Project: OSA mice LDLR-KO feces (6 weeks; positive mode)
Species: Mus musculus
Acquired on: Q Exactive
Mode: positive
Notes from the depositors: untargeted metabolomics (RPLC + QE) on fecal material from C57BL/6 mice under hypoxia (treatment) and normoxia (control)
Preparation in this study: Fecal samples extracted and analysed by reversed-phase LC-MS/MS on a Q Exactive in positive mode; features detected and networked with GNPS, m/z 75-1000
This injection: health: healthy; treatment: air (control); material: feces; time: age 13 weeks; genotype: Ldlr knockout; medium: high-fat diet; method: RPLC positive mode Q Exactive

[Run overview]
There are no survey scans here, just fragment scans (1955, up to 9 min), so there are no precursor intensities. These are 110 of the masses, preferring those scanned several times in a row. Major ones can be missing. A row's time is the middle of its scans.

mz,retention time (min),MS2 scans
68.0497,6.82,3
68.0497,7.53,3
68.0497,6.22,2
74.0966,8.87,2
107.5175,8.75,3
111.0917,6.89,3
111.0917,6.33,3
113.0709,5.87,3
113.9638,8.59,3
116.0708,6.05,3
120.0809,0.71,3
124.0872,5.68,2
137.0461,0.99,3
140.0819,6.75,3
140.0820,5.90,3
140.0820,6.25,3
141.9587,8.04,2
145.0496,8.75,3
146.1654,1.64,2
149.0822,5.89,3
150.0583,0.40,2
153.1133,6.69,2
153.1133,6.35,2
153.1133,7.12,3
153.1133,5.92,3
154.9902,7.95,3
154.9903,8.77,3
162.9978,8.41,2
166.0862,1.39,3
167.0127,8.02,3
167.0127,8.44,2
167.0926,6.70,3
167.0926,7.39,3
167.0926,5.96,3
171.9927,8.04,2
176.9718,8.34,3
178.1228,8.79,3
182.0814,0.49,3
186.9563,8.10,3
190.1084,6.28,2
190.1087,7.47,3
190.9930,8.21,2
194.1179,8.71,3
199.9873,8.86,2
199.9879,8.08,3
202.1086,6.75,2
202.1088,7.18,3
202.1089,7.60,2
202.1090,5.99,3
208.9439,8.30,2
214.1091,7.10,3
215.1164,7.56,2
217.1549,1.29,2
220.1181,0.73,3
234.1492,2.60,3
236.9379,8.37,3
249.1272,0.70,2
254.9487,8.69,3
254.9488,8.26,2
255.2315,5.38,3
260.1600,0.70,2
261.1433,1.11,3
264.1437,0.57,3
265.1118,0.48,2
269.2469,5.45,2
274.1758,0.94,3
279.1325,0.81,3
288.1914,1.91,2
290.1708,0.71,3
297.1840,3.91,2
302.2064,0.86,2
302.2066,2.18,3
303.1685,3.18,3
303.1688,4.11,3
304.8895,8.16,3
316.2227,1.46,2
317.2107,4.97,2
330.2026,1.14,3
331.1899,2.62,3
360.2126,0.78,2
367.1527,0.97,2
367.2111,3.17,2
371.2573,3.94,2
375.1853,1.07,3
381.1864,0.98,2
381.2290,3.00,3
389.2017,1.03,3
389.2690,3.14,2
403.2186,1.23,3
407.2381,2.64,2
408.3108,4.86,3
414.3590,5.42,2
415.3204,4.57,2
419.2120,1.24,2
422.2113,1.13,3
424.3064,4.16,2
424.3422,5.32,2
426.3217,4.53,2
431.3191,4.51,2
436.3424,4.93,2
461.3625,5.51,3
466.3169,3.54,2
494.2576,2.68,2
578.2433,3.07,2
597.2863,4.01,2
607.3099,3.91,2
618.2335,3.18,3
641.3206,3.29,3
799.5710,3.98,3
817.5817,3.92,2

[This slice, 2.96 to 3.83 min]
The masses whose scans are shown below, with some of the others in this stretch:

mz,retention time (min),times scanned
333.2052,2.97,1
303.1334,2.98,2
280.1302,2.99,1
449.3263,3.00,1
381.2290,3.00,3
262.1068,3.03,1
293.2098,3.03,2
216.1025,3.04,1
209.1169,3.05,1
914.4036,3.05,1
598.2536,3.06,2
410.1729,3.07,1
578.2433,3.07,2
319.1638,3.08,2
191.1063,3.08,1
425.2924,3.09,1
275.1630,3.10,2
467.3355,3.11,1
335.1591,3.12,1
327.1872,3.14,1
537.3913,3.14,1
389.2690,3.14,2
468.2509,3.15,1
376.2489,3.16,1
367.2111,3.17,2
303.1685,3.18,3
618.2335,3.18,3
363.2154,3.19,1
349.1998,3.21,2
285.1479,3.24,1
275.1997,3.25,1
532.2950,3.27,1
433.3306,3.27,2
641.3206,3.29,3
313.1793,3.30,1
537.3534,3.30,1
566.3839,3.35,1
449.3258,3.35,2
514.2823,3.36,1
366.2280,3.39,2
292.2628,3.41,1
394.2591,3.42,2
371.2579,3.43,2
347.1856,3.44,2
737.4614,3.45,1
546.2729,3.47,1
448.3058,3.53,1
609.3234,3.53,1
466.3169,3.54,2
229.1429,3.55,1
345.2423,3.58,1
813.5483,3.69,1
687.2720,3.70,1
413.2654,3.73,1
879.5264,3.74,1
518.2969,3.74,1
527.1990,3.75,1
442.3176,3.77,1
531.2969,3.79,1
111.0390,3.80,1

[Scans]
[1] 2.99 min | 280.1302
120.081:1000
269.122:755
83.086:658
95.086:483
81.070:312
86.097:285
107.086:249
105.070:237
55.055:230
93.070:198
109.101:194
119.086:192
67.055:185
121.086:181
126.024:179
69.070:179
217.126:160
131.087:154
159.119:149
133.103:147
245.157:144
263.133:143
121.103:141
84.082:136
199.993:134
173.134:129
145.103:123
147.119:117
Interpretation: Low-mass fragments fit 120.081 C8H10N+, 119.086 C9H11+, 109.101 C8H13+, 107.086 C8H11+, 105.070 C8H9+, 95.086 C7H11+, 93.070 C7H9+, 86.097 C5H12N+, 84.082 C5H10N+, 83.086 C6H11+, 81.070 C6H9+, 69.070 C5H9+, 67.055 C5H7+, 55.055 C4H7+. Possible markers: 120.081 (phenylalanine immonium), 86.097 (leucine or isoleucine immonium).

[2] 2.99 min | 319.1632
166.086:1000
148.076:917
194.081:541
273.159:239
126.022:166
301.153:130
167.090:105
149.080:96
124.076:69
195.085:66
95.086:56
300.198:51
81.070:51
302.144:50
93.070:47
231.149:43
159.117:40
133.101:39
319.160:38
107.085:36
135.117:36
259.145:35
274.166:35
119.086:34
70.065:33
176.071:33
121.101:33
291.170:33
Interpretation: Likely formula C17H22N2O4 ([M+H]+, ion C17H23N2O4+). Estimated probability 0.91.
Annotated peaks: 81.070: C6H9+ | 93.070: C7H9+ | 95.086: C7H11+ | 124.076: C7H10NO+ (loss of C10H13NO3) | 148.076: C9H10NO+ (loss of C8H13NO3) | 159.117: C12H15+ (loss of C5H8N2O4) | 166.086: C9H12NO2+ (loss of C8H11NO2) | 194.081: C10H12NO3+ (loss of C7H11NO) | 231.149: C14H19N2O+ (loss of C3H4O3) | 273.159: C16H21N2O2+ (loss of CH2O2) | 301.153: C17H21N2O3+ (loss of H2O)

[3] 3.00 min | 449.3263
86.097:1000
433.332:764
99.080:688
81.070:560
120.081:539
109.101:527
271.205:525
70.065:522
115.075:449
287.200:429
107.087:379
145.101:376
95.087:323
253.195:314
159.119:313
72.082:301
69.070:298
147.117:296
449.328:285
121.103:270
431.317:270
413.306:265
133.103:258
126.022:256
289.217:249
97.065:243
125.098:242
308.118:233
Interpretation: Losses from the precursor: H2O to 431.317, 2 H2O to 413.306. Low-mass fragments fit 147.117 C11H15+, 145.101 C11H13+, 120.081 C8H10N+, 109.101 C8H13+, 95.087 C7H11+, 86.097 C5H12N+, 81.070 C6H9+, 72.082 C4H10N+, 70.065 C4H8N+, 69.070 C5H9+. Possible markers: 120.081 (phenylalanine immonium), 86.097 (leucine or isoleucine immonium), 70.065 (proline immonium).

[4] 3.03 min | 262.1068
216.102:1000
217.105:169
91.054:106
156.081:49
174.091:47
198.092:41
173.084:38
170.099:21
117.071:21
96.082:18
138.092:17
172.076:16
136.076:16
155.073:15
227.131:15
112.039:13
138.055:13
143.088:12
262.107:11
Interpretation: Likely formula C14H15NO4 ([M+H]+, ion C14H16NO4+). Estimated probability 0.97.
Annotated peaks: 91.054: C7H7+ (loss of C7H9NO4) | 156.081: C11H10N+ (loss of C3H6O4) | 174.091: C11H12NO+ (loss of C3H4O3) | 198.092: C13H12NO+ (loss of CH2O2 + H2O) | 216.102: C13H14NO2+ (loss of CH2O2) | 262.107: C14H16NO4+ precursor

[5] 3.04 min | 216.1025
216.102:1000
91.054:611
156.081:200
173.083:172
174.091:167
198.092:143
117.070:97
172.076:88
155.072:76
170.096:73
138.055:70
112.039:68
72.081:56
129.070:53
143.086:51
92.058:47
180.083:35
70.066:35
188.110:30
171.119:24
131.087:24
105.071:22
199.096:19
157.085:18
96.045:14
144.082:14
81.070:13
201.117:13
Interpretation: Composition C13H14NO2+; not identified further. Estimated probability 0.99.
Annotated peaks: 70.066: C4H8N+ (loss of C9H6O2) | 91.054: C7H7+ (loss of C6H7NO2) | 112.039: C5H6NO2+ (loss of C8H8) | 117.070: C9H9+ (loss of C4H5NO2) | 129.070: C10H9+ (loss of C3H5NO2) | 138.055: C7H8NO2+ (loss of C6H6) | 143.086: C11H11+ (loss of C2H3NO2) | 155.072: C11H9N+• | 156.081: C11H10N+ (loss of C2H4O2) | 170.096: C12H12N+ (loss of CH2O2) | 172.076: C11H10NO+ (loss of C2H4O) | 173.083: C11H11NO+• | 174.091: C11H12NO+ (loss of C2H2O) | 198.092: C13H12NO+ (loss of H2O) | 216.102: C13H14NO2+ precursor

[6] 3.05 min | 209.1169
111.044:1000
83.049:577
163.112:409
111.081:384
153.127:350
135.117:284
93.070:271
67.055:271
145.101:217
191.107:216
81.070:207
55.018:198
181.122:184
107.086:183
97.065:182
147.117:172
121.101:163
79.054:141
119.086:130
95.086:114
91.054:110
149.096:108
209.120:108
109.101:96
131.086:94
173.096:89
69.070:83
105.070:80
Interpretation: Composition C12H17O3+; not identified further. Estimated probability 1.00.
Annotated peaks: 55.018: C3H3O+ (loss of C9H14O2) | 67.055: C5H7+ (loss of C7H10O3) | 69.070: C5H9+ (loss of C7H8O3) | 79.054: C6H7+ (loss of C6H10O3) | 81.070: C6H9+ (loss of C6H8O3) | 83.049: C5H7O+ (loss of C7H10O2) | 91.054: C7H7+ (loss of C5H10O3) | 93.070: C7H9+ (loss of C5H8O3) | 95.086: C7H11+ (loss of C5H6O3) | 97.065: C6H9O+ (loss of C6H8O2) | 105.070: C8H9+ (loss of C4H8O3) | 107.086: C8H11+ (loss of C4H6O3) | 109.101: C8H13+ (loss of C4H4O3) | 111.044: C6H7O2+ (loss of C6H10O) | 111.081: C7H11O+ (loss of C5H6O2) | 119.086: C9H11+ (loss of C3H6O3) | 121.101: C9H13+ (loss of C3H4O3) | 131.086: C10H11+ (loss of C2H6O3) | 135.117: C10H15+ (loss of C2H2O3) | 145.101: C11H13+ (loss of CH2O2 + H2O) | 147.117: C11H15+ (loss of CH2O3) | 149.096: C10H13O+ (loss of C2H4O2) | 153.127: C10H17O+ (loss of C2O2) | 163.112: C11H15O+ (loss of CH2O2) | 173.096: C12H13O+ (loss of 2 H2O) | 181.122: C11H17O2+ (loss of CO) | 191.107: C12H15O2+ (loss of H2O)

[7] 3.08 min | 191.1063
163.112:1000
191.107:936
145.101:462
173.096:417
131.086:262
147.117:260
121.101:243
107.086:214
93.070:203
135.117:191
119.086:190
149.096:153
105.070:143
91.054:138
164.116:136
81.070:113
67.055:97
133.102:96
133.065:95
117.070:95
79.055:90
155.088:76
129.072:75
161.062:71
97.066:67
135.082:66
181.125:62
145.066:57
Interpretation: Composition C12H15O2+; not identified further. Estimated probability 1.00.
Annotated peaks: 67.055: C5H7+ (loss of C7H8O2) | 79.055: C6H7+ (loss of C6H8O2) | 81.070: C6H9+ (loss of C6H6O2) | 91.054: C7H7+ (loss of C5H8O2) | 93.070: C7H9+ (loss of C5H6O2) | 97.066: C6H9O+ (loss of C6H6O) | 105.070: C8H9+ (loss of C4H6O2) | 107.086: C8H11+ (loss of C4H4O2) | 117.070: C9H9+ (loss of C3H6O2) | 119.086: C9H11+ (loss of C3H4O2) | 121.101: C9H13+ (loss of C3H2O2) | 131.086: C10H11+ (loss of C2H4O2) | 133.065: C9H9O+ (loss of C3H6O) | 133.102: C10H13+ (loss of C2H2O2) | 135.117: C10H15+ (loss of C2O2) | 145.101: C11H13+ (loss of CH2O2) | 147.117: C11H15+ (loss of CO2) | 149.096: C10H13O+ (loss of C2H2O) | 163.112: C11H15O+ (loss of CO) | 173.096: C12H13O+ (loss of H2O) | 191.107: C12H15O2+ precursor

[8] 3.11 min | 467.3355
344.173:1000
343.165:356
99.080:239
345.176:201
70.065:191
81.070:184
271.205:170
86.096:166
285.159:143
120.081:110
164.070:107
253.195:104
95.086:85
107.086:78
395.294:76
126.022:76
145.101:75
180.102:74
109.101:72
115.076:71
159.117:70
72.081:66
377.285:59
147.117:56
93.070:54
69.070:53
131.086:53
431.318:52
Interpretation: Low-mass fragments fit 159.117 C12H15+, 147.117 C11H15+, 145.101 C11H13+, 131.086 C10H11+, 120.081 C8H10N+, 109.101 C8H13+, 107.086 C8H11+, 95.086 C7H11+, 93.070 C7H9+, 86.096 C5H12N+, 81.070 C6H9+, 72.081 C4H10N+, 70.065 C4H8N+, 69.070 C5H9+. Possible markers: 86.096 (leucine or isoleucine immonium), 70.065 (proline immonium).

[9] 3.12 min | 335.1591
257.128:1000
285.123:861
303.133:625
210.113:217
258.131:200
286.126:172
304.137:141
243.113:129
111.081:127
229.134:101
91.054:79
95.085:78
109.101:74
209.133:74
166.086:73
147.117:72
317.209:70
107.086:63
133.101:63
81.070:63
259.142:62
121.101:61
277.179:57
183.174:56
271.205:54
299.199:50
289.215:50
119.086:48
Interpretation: Likely formula C17H22N2O5 ([M+H]+, ion C17H23N2O5+). Estimated probability 0.94.
Annotated peaks: 81.070: C6H9+ | 91.054: C7H7+ | 95.085: C7H11+ | 107.086: C8H11+ | 109.101: C8H13+ | 111.081: C7H11O+ | 119.086: C9H11+ | 121.101: C9H13+ | 133.101: C10H13+ | 147.117: C11H15+ (loss of C6H8N2O5) | 166.086: C9H12NO2+ (loss of C8H11NO3) | 209.133: C16H17+ (loss of CH6N2O5) | 210.113: C11H16NO3+ (loss of C6H7NO2) | 229.134: C14H17N2O+ (loss of C3H6O4) | 243.113: C14H15N2O2+ (loss of C3H8O3) | 257.128: C15H17N2O2+ (loss of C2H6O3) | 285.123: C16H17N2O3+ | 303.133: C16H19N2O4+ (loss of CH4O)

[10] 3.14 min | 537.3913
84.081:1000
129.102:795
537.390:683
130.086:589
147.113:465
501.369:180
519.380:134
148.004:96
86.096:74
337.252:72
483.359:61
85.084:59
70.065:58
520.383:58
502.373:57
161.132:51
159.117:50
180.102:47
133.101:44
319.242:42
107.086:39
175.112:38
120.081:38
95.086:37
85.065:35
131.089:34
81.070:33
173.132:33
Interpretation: Likely formula C30H52N2O6 ([M+H]+, ion C30H53N2O6+). Estimated probability 0.98. Likely class: Steroids and steroid derivatives.
Annotated peaks: 70.065: C4H8N+ | 84.081: C5H10N+ | 86.096: C5H12N+ | 129.102: C6H13N2O+ | 130.086: C6H12NO2+ | 133.101: C10H13+ | 147.113: C6H15N2O2+ | 159.117: C12H15+ | 161.132: C12H17+ | 180.102: C10H14NO2+ | 483.359: C30H47N2O3+ (loss of 3 H2O) | 501.369: C30H49N2O4+ (loss of 2 H2O) | 519.380: C30H51N2O5+ (loss of H2O) | 537.390: C30H53N2O6+ precursor
Chance of each structure for C30H52N2O6 [M+H]+: Lys-bMCA, CC(CCC(=O)NC(CCCCN)C(=O)O)C1CCC2C3C(O)C(O)C4CC(O)CCC4(C)C3CCC12C (in silico) (7%) | Lys-CA, CC(CCC(=O)NC(CCCCN)C(=O)O)C1CCC2C3C(O)CC4CC(O)CCC4(C)C3CC(O)C12C (5%) | none of these (88%)

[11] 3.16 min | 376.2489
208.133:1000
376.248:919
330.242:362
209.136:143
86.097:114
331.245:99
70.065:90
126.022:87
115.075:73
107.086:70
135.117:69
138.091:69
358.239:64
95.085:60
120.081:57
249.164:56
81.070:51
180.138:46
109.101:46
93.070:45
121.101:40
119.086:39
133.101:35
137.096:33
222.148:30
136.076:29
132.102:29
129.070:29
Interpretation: Tentative composition C22H34NO4+. Estimated probability 0.80.
Annotated peaks: 70.065: C4H8N+ | 81.070: C6H9+ | 86.097: C5H12N+ | 93.070: C7H9+ | 95.085: C7H11+ | 107.086: C8H11+ | 109.101: C8H13+ | 115.075: C6H11O2+ | 120.081: C8H10N+ | 121.101: C9H13+ | 135.117: C10H15+ | 138.091: C8H12NO+ | 180.138: C11H18NO+ (loss of C11H16O3) | 208.133: C12H18NO2+ (loss of C10H16O2) | 249.164: C19H21+ | 330.242: C21H32NO2+ (loss of CH2O2) | 358.239: C22H32NO3+ (loss of H2O) | 376.248: C22H34NO4+ precursor

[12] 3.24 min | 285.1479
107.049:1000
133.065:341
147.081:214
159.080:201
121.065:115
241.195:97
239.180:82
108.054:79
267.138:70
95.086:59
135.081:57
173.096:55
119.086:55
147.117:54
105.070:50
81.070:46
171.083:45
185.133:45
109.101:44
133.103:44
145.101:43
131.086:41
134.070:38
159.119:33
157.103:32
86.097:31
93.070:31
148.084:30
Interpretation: Composition C18H21O3+; not identified further. Estimated probability 1.00.
Annotated peaks: 81.070: C6H9+ | 95.086: C7H11+ (loss of C11H10O3) | 105.070: C8H9+ (loss of C10H12O3) | 107.049: C7H7O+ (loss of C11H14O2) | 109.101: C8H13+ (loss of C10H8O3) | 119.086: C9H11+ (loss of C9H10O3) | 121.065: C8H9O+ (loss of C10H12O2) | 131.086: C10H11+ (loss of C8H10O3) | 133.065: C9H9O+ (loss of C9H12O2) | 135.081: C9H11O+ (loss of C9H10O2) | 145.101: C11H13+ (loss of C7H8O3) | 147.081: C10H11O+ (loss of C8H10O2) | 147.117: C11H15+ (loss of C7H6O3) | 159.080: C11H11O+ (loss of C7H10O2) | 173.096: C12H13O+ (loss of C6H8O2) | 185.133: C14H17+ (loss of C4H4O3) | 267.138: C18H19O2+ (loss of H2O)

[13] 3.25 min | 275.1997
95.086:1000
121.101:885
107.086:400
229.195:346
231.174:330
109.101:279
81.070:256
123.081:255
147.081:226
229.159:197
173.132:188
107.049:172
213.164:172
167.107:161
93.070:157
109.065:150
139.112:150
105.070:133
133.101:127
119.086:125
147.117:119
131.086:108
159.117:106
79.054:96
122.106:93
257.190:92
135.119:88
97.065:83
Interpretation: Composition C18H27O2+; not identified further. Estimated probability 1.00.
Annotated peaks: 79.054: C6H7+ (loss of C12H20O2) | 81.070: C6H9+ (loss of C12H18O2) | 93.070: C7H9+ (loss of C11H18O2) | 95.086: C7H11+ (loss of C11H16O2) | 97.065: C6H9O+ (loss of C12H18O) | 105.070: C8H9+ (loss of C10H18O2) | 107.049: C7H7O+ (loss of C11H20O) | 107.086: C8H11+ (loss of C10H16O2) | 109.065: C7H9O+ (loss of C11H18O) | 109.101: C8H13+ (loss of C10H14O2) | 119.086: C9H11+ (loss of C9H16O2) | 121.101: C9H13+ (loss of C9H14O2) | 123.081: C8H11O+ (loss of C10H16O) | 131.086: C10H11+ (loss of C8H16O2) | 133.101: C10H13+ (loss of C8H14O2) | 139.112: C9H15O+ (loss of C9H12O) | 147.081: C10H11O+ (loss of C8H16O) | 147.117: C11H15+ (loss of C7H12O2) | 159.117: C12H15+ (loss of C6H12O2) | 167.107: C10H15O2+ (loss of C8H12) | 173.132: C13H17+ (loss of C5H10O2) | 213.164: C16H21+ (loss of C2H6O2) | 229.159: C16H21O+ (loss of C2H6O) | 229.195: C17H25+ (loss of CH2O2) | 231.174: C16H23O+ (loss of C2H4O) | 257.190: C18H25O+ (loss of H2O)

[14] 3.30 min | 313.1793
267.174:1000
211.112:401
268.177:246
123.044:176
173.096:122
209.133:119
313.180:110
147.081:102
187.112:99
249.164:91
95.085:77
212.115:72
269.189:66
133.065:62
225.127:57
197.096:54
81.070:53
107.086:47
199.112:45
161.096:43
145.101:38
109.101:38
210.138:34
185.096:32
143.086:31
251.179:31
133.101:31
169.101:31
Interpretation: Composition C20H25O3+; not identified further. Estimated probability 1.00.
Annotated peaks: 81.070: C6H9+ | 95.085: C7H11+ | 107.086: C8H11+ | 123.044: C7H7O2+ (loss of C13H18O) | 133.065: C9H9O+ (loss of C11H16O2) | 147.081: C10H11O+ (loss of C10H14O2) | 161.096: C11H13O+ (loss of C9H12O2) | 173.096: C12H13O+ (loss of C8H12O2) | 187.112: C13H15O+ (loss of C7H10O2) | 197.096: C14H13O+ (loss of C6H12O2) | 199.112: C14H15O+ (loss of C6H10O2) | 209.133: C16H17+ (loss of C4H8O3) | 211.112: C15H15O+ (loss of C5H10O2) | 225.127: C16H17O+ (loss of C4H8O2) | 249.164: C19H21+ (loss of CH2O2 + H2O) | 267.174: C19H23O+ (loss of CH2O2) | 269.189: C19H25O+ (loss of CO2) | 313.180: C20H25O3+ precursor

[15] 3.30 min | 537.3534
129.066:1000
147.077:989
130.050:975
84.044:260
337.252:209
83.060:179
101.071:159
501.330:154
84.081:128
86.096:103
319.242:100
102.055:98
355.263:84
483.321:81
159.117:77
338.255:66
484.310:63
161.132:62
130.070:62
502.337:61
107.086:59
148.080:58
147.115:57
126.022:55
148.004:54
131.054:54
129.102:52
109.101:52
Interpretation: Gln-CA, C29H48N2O7, [M+H]+, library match (level 2). SMILES CC(CCC(=O)NC(CCC(N)=O)C(=O)O)C1CCC2C3C(O)CC4CC(O)CCC4(C)C3CC(O)C12C The isomer Gln-aMCA (CC(CCC(=O)NC(CCC(N)=O)C(=O)O)C1CCC2C3C(O)C(O)C4CC(O)CCC4(C)C3CCC12C) fits about as well.
Annotated peaks: 83.060: C4H7N2+ | 84.044: C4H6NO+ | 84.081: C5H10N+ | 101.071: C4H9N2O+ | 102.055: C4H8NO2+ | 107.086: C8H11+ | 109.101: C8H13+ | 129.066: C5H9N2O2+ | 130.050: C5H8NO3+ | 147.077: C5H11N2O3+ | 159.117: C12H15+ | 161.132: C12H17+ | 355.263: C24H35O2+ (loss of C5H14N2O5) | 483.321: C29H43N2O4+ (loss of 3 H2O) | 501.330: C29H45N2O5+ (loss of 2 H2O)

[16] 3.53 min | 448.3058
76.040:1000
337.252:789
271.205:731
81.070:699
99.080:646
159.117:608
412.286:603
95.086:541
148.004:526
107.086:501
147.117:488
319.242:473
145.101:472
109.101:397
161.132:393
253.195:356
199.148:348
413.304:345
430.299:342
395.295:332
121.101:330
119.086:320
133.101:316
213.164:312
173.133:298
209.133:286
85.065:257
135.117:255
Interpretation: Composition C26H42NO5+; not identified further. Another ion of the same compound would help confirm this. Estimated probability 0.94.
Annotated peaks: 76.040: C2H6NO2+ | 81.070: C6H9+ | 85.065: C5H9O+ | 95.086: C7H11+ | 99.080: C6H11O+ | 107.086: C8H11+ | 109.101: C8H13+ | 119.086: C9H11+ | 121.101: C9H13+ | 133.101: C10H13+ | 135.117: C10H15+ | 145.101: C11H13+ | 147.117: C11H15+ | 159.117: C12H15+ | 161.132: C12H17+ | 173.133: C13H17+ | 199.148: C15H19+ | 209.133: C16H17+ | 213.164: C16H21+ | 253.195: C19H25+ (loss of C7H17NO5) | 271.205: C19H27O+ (loss of C7H15NO4) | 319.242: C24H31+ | 337.252: C24H33O+ | 412.286: C26H38NO3+ (loss of 2 H2O)

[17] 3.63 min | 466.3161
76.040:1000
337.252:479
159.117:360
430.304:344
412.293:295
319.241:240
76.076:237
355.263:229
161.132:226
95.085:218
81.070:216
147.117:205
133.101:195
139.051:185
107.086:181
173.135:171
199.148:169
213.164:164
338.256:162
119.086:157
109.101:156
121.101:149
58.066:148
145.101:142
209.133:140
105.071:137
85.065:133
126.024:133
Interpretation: Formula C26H43NO6, ion [M+H]+. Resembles glycohyocholic acid (CC(CCC(=O)NCC(=O)O)C1CCC2C3C(O)C(O)C4CC(O)CCC4(C)C3CCC12C) but not peak for peak; possibly an isomer. Alternative with the same formula: glycocholic acid (CC(CCC(=O)NCC(=O)O)C1CCC2C3C(O)CC4CC(O)CCC4(C)C3CC(O)C12C). Belongs to Lipids and lipid-like molecules > Steroids and steroid derivatives.
Annotated peaks: 76.040: C2H6NO2+ | 81.070: C6H9+ | 85.065: C5H9O+ | 95.085: C7H11+ | 107.086: C8H11+ | 109.101: C8H13+ | 119.086: C9H11+ | 121.101: C9H13+ | 133.101: C10H13+ | 145.101: C11H13+ | 147.117: C11H15+ | 159.117: C12H15+ | 161.132: C12H17+ | 199.148: C15H19+ | 209.133: C16H17+ | 213.164: C16H21+ | 337.252: C24H33O+

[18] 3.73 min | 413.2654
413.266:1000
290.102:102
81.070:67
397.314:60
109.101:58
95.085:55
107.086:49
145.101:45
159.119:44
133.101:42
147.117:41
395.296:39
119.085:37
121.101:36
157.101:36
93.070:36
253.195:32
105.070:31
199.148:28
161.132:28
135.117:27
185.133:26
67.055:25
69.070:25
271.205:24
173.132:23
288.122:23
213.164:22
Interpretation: Composition C24H38NaO4+; not identified further. Estimated probability 0.94. Likely class: Steroids and steroid derivatives. This scan alone may not settle the call.
Annotated peaks: 67.055: C5H7+ | 69.070: C5H9+ | 81.070: C6H9+ | 93.070: C7H9+ | 95.085: C7H11+ | 105.070: C8H9+ | 107.086: C8H11+ | 109.101: C8H13+ | 119.085: C9H11+ | 121.101: C9H13+ | 133.101: C10H13+ | 135.117: C10H15+ | 145.101: C11H13+ | 147.117: C11H15+ | 157.101: C12H13+ | 161.132: C12H17+ | 173.132: C13H17+ | 185.133: C14H17+ | 199.148: C15H19+ | 213.164: C16H21+ | 271.205: C19H27O+ (loss of C5H11NaO3) | 413.266: C24H38NaO4+ precursor

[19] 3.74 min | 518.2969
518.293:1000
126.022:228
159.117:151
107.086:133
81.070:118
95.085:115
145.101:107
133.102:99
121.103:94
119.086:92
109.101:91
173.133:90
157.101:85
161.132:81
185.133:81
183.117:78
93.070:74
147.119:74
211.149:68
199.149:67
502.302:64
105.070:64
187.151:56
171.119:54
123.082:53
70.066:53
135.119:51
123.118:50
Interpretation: Low-mass fragments fit 173.133 C13H17+, 161.132 C12H17+, 159.117 C12H15+, 157.101 C12H13+, 145.101 C11H13+, 133.102 C10H13+, 119.086 C9H11+, 109.101 C8H13+, 107.086 C8H11+, 105.070 C8H9+, 95.085 C7H11+, 93.070 C7H9+, 81.070 C6H9+, 70.066 C4H8N+. Possible markers: 70.066 (proline immonium).

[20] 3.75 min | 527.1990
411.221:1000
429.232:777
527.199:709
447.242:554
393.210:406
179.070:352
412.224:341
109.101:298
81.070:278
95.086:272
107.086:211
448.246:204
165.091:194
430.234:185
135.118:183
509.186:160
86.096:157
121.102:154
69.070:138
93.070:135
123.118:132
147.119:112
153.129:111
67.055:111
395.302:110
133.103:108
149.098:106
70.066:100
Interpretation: Losses from the precursor: H2O to 509.186, SO3 to 447.242. Low-mass fragments fit 121.102 C9H13+, 109.101 C8H13+, 107.086 C8H11+, 95.086 C7H11+, 93.070 C7H9+, 86.096 C5H12N+, 81.070 C6H9+, 70.066 C4H8N+, 69.070 C5H9+, 67.055 C5H7+. Possible markers: 86.096 (leucine or isoleucine immonium). Candidate ion formulas, none certain: C23H35N4O6S2+, score 0.13.

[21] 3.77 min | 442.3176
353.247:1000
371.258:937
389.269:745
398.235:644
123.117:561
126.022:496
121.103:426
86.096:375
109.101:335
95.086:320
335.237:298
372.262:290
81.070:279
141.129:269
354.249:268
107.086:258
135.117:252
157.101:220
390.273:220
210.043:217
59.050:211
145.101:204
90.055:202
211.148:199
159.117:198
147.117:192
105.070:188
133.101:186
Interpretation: Tentative composition C24H44NO6+. Estimated probability 0.78. Likely class: Steroids and steroid derivatives.
Annotated peaks: 59.050: C3H7O+ | 81.070: C6H9+ | 95.086: C7H11+ | 105.070: C8H9+ | 107.086: C8H11+ | 109.101: C8H13+ | 123.117: C9H15+ | 133.101: C10H13+ | 135.117: C10H15+ | 145.101: C11H13+ | 147.117: C11H15+ | 157.101: C12H13+ | 159.117: C12H15+ | 211.148: C16H19+ | 353.247: C24H33O2+ | 371.258: C24H35O3+ | 389.269: C24H37O4+ (loss of 2 H2O + NH3)

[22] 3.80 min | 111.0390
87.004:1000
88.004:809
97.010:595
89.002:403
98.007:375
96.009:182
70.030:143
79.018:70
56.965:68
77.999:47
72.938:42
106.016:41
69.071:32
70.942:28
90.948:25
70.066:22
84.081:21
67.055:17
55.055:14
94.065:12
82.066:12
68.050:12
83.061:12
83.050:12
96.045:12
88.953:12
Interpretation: Not annotated.

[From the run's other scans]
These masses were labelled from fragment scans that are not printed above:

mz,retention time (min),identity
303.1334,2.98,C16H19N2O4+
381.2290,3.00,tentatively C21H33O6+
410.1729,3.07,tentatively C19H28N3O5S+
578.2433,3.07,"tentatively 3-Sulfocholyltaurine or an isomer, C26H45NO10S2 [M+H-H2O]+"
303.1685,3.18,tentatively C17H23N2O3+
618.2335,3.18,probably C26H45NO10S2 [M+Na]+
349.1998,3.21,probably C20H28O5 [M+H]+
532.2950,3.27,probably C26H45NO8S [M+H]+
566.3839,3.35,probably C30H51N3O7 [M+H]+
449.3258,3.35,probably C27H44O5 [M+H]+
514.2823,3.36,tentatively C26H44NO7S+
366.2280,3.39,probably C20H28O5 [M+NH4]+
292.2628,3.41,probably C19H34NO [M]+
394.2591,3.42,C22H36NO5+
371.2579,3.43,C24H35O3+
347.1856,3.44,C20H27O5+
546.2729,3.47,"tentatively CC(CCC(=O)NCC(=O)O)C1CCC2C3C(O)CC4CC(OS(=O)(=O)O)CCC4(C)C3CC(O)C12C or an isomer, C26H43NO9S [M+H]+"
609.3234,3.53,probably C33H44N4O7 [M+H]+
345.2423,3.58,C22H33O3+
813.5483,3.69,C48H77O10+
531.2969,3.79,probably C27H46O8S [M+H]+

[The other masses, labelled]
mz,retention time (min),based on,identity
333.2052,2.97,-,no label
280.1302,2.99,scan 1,no label
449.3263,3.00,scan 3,no label
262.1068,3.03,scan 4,probably C14H15NO4 [M+H]+
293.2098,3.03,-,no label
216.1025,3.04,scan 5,C13H14NO2+
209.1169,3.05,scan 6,C12H17O3+
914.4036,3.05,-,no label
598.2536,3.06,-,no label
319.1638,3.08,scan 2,probably C17H22N2O4 [M+H]+
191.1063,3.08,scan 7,C12H15O2+
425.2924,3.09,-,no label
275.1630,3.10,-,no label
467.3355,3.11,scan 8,no label
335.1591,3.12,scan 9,probably C17H22N2O5 [M+H]+
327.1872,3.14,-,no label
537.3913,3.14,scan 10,probably C30H52N2O6 [M+H]+
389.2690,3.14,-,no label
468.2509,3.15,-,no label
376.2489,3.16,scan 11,tentatively C22H34NO4+
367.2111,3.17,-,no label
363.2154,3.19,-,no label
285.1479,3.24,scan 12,C18H21O3+
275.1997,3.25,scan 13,C18H27O2+
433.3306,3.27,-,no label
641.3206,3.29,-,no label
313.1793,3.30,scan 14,C20H25O3+
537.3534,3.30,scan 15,"putatively Gln-CA or an isomer, C29H48N2O7 [M+H]+"
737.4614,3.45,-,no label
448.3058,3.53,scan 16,probably C26H42NO5+
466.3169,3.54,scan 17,"tentatively glycohyocholic acid or an isomer, C26H43NO6 [M+H]+"
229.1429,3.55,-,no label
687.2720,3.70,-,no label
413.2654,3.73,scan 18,probably C24H38NaO4+
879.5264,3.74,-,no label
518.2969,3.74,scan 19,no label
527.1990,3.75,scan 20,no label
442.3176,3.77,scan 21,tentatively C24H44NO6+
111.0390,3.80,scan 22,no label